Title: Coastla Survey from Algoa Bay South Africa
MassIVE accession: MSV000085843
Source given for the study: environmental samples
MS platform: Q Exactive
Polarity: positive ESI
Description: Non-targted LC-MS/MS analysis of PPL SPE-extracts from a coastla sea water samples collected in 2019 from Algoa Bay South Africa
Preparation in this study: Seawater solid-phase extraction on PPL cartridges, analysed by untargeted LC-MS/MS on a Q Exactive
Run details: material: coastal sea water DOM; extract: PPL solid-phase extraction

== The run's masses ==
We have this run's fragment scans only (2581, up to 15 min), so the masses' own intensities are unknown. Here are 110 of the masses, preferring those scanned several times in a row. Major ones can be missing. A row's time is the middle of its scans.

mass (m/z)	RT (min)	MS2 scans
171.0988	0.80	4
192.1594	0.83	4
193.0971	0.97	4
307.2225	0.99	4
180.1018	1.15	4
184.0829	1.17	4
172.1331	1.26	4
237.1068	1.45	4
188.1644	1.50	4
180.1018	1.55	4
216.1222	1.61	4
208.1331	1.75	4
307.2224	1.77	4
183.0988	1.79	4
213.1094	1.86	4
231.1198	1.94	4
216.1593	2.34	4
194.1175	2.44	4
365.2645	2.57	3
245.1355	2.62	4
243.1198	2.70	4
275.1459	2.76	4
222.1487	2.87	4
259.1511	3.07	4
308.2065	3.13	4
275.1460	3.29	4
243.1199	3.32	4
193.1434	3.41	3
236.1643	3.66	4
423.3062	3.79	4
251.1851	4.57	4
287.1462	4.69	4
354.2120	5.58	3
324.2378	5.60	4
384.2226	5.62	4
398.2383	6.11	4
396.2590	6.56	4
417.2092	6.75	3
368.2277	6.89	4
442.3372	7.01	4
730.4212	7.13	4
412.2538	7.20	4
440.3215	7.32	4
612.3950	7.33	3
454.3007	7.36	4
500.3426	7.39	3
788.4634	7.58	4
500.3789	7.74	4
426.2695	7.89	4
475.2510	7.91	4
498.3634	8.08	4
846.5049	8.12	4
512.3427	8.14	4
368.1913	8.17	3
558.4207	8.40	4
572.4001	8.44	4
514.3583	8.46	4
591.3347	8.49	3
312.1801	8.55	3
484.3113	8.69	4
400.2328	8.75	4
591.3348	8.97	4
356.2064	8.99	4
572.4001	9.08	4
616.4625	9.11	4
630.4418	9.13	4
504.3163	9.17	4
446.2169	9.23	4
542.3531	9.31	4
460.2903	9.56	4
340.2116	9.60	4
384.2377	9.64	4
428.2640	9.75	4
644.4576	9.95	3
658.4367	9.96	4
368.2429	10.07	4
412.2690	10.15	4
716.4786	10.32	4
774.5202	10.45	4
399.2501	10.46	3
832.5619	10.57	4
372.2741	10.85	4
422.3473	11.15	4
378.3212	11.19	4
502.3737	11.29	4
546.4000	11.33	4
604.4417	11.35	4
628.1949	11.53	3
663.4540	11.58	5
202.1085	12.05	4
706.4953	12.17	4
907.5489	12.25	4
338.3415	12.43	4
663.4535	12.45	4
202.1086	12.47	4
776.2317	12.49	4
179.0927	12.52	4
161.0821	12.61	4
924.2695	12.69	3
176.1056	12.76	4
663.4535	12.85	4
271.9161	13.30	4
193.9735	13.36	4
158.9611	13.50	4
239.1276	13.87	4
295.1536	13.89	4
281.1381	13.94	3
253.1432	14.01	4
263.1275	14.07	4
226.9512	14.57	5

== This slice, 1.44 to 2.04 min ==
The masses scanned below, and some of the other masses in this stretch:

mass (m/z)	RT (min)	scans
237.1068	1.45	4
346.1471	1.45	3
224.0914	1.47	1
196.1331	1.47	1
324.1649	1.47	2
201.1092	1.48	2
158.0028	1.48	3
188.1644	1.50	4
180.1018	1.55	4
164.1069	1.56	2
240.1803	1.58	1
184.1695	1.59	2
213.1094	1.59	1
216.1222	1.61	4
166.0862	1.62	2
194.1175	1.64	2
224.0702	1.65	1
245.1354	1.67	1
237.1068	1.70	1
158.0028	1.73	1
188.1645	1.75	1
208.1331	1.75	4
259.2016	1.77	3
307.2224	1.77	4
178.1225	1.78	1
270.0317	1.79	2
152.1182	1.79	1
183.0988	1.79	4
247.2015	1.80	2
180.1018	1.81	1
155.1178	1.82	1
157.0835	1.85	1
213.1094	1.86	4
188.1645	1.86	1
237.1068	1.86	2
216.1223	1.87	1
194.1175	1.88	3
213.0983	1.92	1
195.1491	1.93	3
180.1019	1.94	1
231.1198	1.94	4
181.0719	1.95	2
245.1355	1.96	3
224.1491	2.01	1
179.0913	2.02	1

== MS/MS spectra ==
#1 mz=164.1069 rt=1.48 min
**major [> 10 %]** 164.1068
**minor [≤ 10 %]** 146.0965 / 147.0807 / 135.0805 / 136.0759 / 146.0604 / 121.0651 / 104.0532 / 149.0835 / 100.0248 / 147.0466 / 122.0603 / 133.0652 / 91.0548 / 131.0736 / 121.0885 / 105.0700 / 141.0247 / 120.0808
Ion C10H14NO+, likely [M+H]+ of C10H13NO; structure open. Confidence 0.78.
Peaks:
91.0548: C7H7+ (C3H7NO lost)
105.0700: C8H9+ (C2H5NO lost)
120.0808: C8H10N+ (C2H4O lost)
121.0651: C8H9O+ (C2H5N lost)
122.0603: C7H8NO+ (C3H6 lost)
133.0652: C9H9O+ (CH5N lost)
135.0805: C9H11O+ (CH3N lost)
136.0759: C8H10NO+ (C2H4 lost)
146.0965: C10H12N+ (H2O lost)
147.0807: C10H11O+ (NH3 lost)
164.1068: C10H14NO+ precursor
Candidates for C10H13NO [M+H]+, with the chance of each:
Methcathinone, CNC(C)C(=O)c1ccccc1: 0.18
not listed: 0.82

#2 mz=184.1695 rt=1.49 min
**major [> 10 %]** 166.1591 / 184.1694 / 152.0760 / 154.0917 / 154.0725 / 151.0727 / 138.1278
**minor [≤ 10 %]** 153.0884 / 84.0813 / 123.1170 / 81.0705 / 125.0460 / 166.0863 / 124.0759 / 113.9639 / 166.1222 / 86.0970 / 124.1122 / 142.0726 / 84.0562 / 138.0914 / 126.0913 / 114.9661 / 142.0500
Ion C11H22NO+, likely [M+H]+ of C11H21NO; structure open.

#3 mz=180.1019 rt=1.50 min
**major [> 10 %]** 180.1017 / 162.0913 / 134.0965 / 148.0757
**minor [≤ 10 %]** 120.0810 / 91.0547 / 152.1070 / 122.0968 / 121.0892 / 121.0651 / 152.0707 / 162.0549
Ion C10H14NO2+, likely [M+H]+ of C10H13NO2; structure open. Confidence 0.92.
Peaks:
91.0547: C7H7+ (C3H7NO2 lost)
120.0810: C8H10N+ (C2H4O2 lost)
134.0965: C9H12N+ (CH2O2 lost)
148.0757: C9H10NO+ (CH4O lost)
152.1070: C9H14NO+ (CO lost)
162.0913: C10H12NO+ (H2O lost)
180.1017: C10H14NO2+ precursor
Candidates for C10H13NO2 [M+H]+, with the chance of each:
fusaric acid, CCCCc1ccc(C(=O)O)nc1: 0.10
3-(5-ethyl-2-pyridinyl)propanoic acid, CCc1ccc(CCC(=O)O)nc1: 0.04
not listed: 0.86

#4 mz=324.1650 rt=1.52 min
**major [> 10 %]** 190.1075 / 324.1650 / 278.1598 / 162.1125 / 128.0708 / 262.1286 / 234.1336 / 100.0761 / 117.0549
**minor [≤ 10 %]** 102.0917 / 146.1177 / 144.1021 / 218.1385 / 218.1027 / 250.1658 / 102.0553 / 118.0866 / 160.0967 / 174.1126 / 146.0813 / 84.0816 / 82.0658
Ion formula C13H26NO8+; adduct and structure open. Confidence 0.93. Class: Carboxylic acids and derivatives.
Peaks:
100.0761: C5H10NO+
102.0917: C5H12NO+
117.0549: C5H9O3+
128.0708: C6H10NO2+ (C7H16O6 lost)
144.1021: C7H14NO2+ (C6H12O6 lost)
146.1177: C7H16NO2+ (C6H10O6 lost)
162.1125: C7H16NO3+ (C6H10O5 lost)
190.1075: C8H16NO4+ (C5H10O4 lost)
218.1385: C10H20NO4+ (C3H6O4 lost)
234.1336: C10H20NO5+ (C3H6O3 lost)
262.1286: C11H20NO6+ (C2H6O2 lost)
278.1598: C12H24NO6+ (CH2O2 lost)
324.1650: C13H26NO8+ precursor

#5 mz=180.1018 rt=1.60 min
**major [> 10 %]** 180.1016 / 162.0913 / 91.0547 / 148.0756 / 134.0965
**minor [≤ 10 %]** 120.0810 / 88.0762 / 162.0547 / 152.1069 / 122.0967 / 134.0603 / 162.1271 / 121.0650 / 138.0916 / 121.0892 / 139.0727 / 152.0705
Ion C10H14NO2+, likely [M+H]+ of C10H13NO2; structure open. Confidence 0.82.
Peaks:
88.0762: C4H10NO+ (C6H4O lost)
91.0547: C7H7+ (C3H7NO2 lost)
120.0810: C8H10N+ (C2H4O2 lost)
134.0965: C9H12N+ (CH2O2 lost)
148.0756: C9H10NO+ (CH4O lost)
152.1069: C9H14NO+ (CO lost)
162.0913: C10H12NO+ (H2O lost)
180.1016: C10H14NO2+ precursor

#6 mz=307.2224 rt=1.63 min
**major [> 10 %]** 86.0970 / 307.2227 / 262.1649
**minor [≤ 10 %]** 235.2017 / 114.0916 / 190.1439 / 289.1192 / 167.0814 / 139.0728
Ion formula probably C14H31N2O5+. Confidence 0.50.
Peaks:
86.0970: C5H12N+
114.0916: C6H12NO+ (C8H19NO4 lost)
190.1439: C9H20NO3+ (C5H11NO2 lost)
235.2017: C11H27N2O3+ (C3H4O2 lost)
262.1649: C12H24NO5+ (C2H7N lost)
307.2227: C14H31N2O5+ precursor

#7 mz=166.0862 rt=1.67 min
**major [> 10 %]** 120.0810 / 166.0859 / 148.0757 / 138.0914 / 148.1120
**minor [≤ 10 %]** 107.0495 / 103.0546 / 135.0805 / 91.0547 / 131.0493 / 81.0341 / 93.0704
Ion formula C9H12NO2+; adduct and structure open. Confidence 1.00. Class: Carboxylic acids and derivatives.
Peaks:
103.0546: C8H7+ (CH5NO2 lost)
107.0495: C7H7O+ (C2H5NO lost)
120.0810: C8H10N+ (CH2O2 lost)
138.0914: C8H12NO+ (CO lost)
148.0757: C9H10NO+ (H2O lost)
166.0859: C9H12NO2+ precursor

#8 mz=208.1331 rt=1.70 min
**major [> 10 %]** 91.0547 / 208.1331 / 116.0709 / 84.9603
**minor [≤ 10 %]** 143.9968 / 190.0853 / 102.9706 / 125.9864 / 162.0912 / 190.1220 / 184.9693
Ion formula C12H18NO2+; adduct and structure open. Confidence 0.99.
Peaks:
91.0547: C7H7+ (C5H11NO2 lost)
116.0709: C5H10NO2+ (C7H8 lost)
208.1331: C12H18NO2+ precursor

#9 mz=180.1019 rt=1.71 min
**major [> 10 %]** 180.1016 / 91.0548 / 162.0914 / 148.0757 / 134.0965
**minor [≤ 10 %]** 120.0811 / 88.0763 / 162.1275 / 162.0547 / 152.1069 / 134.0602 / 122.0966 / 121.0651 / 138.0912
Ion C10H14NO2+, likely [M+H]+ of C10H13NO2; structure open. Confidence 0.95.
Peaks:
88.0763: C4H10NO+ (C6H4O lost)
91.0548: C7H7+ (C3H7NO2 lost)
120.0811: C8H10N+ (C2H4O2 lost)
134.0965: C9H12N+ (CH2O2 lost)
148.0757: C9H10NO+ (CH4O lost)
162.0914: C10H12NO+ (H2O lost)
180.1016: C10H14NO2+ precursor
Candidates for C10H13NO2 [M+H]+, with the chance of each:
2-(benzylamino)propanoic acid, CC(NCc1ccccc1)C(=O)O: 0.34
not listed: 0.66

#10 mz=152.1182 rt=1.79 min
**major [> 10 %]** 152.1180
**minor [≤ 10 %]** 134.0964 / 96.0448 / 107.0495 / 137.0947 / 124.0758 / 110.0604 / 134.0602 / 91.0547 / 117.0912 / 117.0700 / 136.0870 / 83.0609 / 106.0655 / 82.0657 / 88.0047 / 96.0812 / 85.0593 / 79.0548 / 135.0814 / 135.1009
By mass alone: 136.0870 C7H10N3+, 106.0655 C7H8N+, 96.0812 C6H10N+, 91.0547 C7H7+, 83.0609 C4H7N2+.

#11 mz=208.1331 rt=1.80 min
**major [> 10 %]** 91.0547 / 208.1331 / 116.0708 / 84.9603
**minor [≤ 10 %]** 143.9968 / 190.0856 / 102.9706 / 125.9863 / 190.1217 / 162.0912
Ion formula C12H18NO2+; adduct and structure open. Confidence 0.99.
Peaks:
91.0547: C7H7+ (C5H11NO2 lost)
116.0708: C5H10NO2+ (C7H8 lost)
208.1331: C12H18NO2+ precursor

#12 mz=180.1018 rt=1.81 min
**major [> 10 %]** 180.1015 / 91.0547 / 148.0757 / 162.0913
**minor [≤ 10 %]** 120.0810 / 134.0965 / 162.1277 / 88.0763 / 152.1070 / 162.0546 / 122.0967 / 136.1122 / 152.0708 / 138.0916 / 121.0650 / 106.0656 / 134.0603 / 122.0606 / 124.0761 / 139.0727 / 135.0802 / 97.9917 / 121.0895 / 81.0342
Ion C10H14NO2+, likely [M+H]+ of C10H13NO2; structure open. Confidence 0.87.
Peaks:
88.0763: C4H10NO+ (C6H4O lost)
91.0547: C7H7+ (C3H7NO2 lost)
120.0810: C8H10N+ (C2H4O2 lost)
134.0965: C9H12N+ (CH2O2 lost)
148.0757: C9H10NO+ (CH4O lost)
152.1070: C9H14NO+ (CO lost)
162.0913: C10H12NO+ (H2O lost)
180.1015: C10H14NO2+ precursor

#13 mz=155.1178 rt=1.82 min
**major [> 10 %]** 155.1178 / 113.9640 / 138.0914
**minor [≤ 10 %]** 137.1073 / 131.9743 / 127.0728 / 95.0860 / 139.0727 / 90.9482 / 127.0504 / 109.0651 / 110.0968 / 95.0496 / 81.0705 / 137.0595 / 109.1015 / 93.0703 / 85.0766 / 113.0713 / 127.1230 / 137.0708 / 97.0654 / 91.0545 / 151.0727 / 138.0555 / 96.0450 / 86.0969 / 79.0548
Ion formula probably C8H15N2O+.

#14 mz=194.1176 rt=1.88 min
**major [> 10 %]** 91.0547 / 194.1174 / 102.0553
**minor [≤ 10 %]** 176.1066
Ion formula C11H16NO2+; adduct and structure open. Confidence 0.99.
Peaks:
91.0547: C7H7+ (C4H9NO2 lost)
102.0553: C4H8NO2+ (C7H8 lost)
194.1174: C11H16NO2+ precursor

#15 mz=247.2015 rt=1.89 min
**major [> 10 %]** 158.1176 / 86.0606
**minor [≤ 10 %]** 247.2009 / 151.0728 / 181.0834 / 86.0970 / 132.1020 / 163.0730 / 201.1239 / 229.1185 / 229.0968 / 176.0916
Tentative formulas, best first: C12H27N2O3+, score 0.29. By mass alone: 158.1176 C8H16NO2+.

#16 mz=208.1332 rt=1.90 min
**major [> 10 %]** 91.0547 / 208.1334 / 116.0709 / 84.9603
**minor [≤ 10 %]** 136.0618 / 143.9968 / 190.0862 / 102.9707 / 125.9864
Ion formula C12H18NO2+; adduct and structure open. Confidence 0.99.
Peaks:
91.0547: C7H7+ (C5H11NO2 lost)
116.0709: C5H10NO2+ (C7H8 lost)
208.1334: C12H18NO2+ precursor

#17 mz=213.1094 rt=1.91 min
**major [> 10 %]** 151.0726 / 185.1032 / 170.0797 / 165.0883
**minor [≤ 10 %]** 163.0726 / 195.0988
Tentative formulas, best first: C9H18NaO4+, score 0.11.

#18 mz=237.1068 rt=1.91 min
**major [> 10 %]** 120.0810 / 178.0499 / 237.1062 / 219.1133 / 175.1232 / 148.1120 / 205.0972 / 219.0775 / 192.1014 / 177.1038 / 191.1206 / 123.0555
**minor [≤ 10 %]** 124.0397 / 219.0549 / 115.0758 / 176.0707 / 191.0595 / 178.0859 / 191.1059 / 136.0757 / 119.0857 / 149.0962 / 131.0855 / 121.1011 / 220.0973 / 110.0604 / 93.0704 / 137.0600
Ion formula C7H14N6NaO2+; adduct and structure open. Another ion of the same compound would help confirm this.

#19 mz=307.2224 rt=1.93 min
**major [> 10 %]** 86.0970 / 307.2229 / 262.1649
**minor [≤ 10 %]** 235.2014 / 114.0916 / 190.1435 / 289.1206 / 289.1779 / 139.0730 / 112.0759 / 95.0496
Ion formula probably C14H31N2O5+. Confidence 0.50.
Peaks:
86.0970: C5H12N+
114.0916: C6H12NO+ (C8H19NO4 lost)
190.1435: C9H20NO3+ (C5H11NO2 lost)
235.2014: C11H27N2O3+ (C3H4O2 lost)
262.1649: C12H24NO5+ (C2H7N lost)
307.2229: C14H31N2O5+ precursor

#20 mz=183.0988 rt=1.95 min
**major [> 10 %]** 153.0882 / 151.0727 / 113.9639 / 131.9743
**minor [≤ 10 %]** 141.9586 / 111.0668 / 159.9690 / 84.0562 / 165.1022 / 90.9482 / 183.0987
Ion formula probably C6H11N6O+. Another ion of the same compound would help confirm this. Confidence 0.80.
Peaks:
111.0668: C4H7N4+ (C2H4N2O lost)
183.0987: C6H11N6O+ precursor

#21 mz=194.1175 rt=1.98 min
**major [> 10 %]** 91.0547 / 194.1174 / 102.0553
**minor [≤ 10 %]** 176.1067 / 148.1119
Ion formula C11H16NO2+; adduct and structure open. Confidence 0.99.
Peaks:
91.0547: C7H7+ (C4H9NO2 lost)
102.0553: C4H8NO2+ (C7H8 lost)
176.1067: C11H14NO+ (H2O lost)
194.1174: C11H16NO2+ precursor

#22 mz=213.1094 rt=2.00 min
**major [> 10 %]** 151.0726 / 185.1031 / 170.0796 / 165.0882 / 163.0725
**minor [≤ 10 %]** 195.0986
Not annotated.

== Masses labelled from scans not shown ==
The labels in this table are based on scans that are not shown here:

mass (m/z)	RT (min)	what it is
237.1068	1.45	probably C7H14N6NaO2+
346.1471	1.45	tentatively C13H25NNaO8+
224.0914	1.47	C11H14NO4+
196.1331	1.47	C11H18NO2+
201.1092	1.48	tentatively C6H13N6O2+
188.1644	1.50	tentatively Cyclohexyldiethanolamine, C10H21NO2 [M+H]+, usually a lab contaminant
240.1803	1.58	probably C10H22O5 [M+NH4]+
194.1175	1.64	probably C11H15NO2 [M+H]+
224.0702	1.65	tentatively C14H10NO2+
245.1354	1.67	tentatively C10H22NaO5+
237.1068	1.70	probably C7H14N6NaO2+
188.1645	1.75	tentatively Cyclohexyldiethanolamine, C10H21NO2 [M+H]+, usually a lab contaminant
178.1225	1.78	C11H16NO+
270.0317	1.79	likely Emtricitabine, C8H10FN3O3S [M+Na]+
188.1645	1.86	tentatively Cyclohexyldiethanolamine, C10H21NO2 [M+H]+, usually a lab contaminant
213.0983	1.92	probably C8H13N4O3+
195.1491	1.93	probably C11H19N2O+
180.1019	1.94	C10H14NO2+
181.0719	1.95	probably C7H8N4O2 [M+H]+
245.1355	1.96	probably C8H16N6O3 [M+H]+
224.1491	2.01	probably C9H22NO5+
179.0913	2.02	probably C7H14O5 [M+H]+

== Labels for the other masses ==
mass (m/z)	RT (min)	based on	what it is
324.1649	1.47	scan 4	C13H26NO8+
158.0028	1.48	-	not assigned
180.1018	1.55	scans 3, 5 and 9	probably C10H13NO2 [M+H]+
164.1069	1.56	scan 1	probably C10H13NO [M+H]+
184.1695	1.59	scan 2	probably C11H21NO [M+H]+
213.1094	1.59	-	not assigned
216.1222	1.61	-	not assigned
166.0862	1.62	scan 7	C9H12NO2+
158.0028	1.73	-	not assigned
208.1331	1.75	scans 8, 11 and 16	C12H18NO2+
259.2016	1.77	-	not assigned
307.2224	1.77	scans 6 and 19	tentatively C14H31N2O5+
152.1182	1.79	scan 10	not assigned
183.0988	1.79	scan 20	tentatively C6H11N6O+
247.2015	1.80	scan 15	not assigned
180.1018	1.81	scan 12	probably C10H13NO2 [M+H]+
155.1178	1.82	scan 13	tentatively C8H15N2O+
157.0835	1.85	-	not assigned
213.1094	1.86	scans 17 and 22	not assigned
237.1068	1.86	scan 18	probably C7H14N6NaO2+
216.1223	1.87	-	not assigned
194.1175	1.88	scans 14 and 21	C11H16NO2+
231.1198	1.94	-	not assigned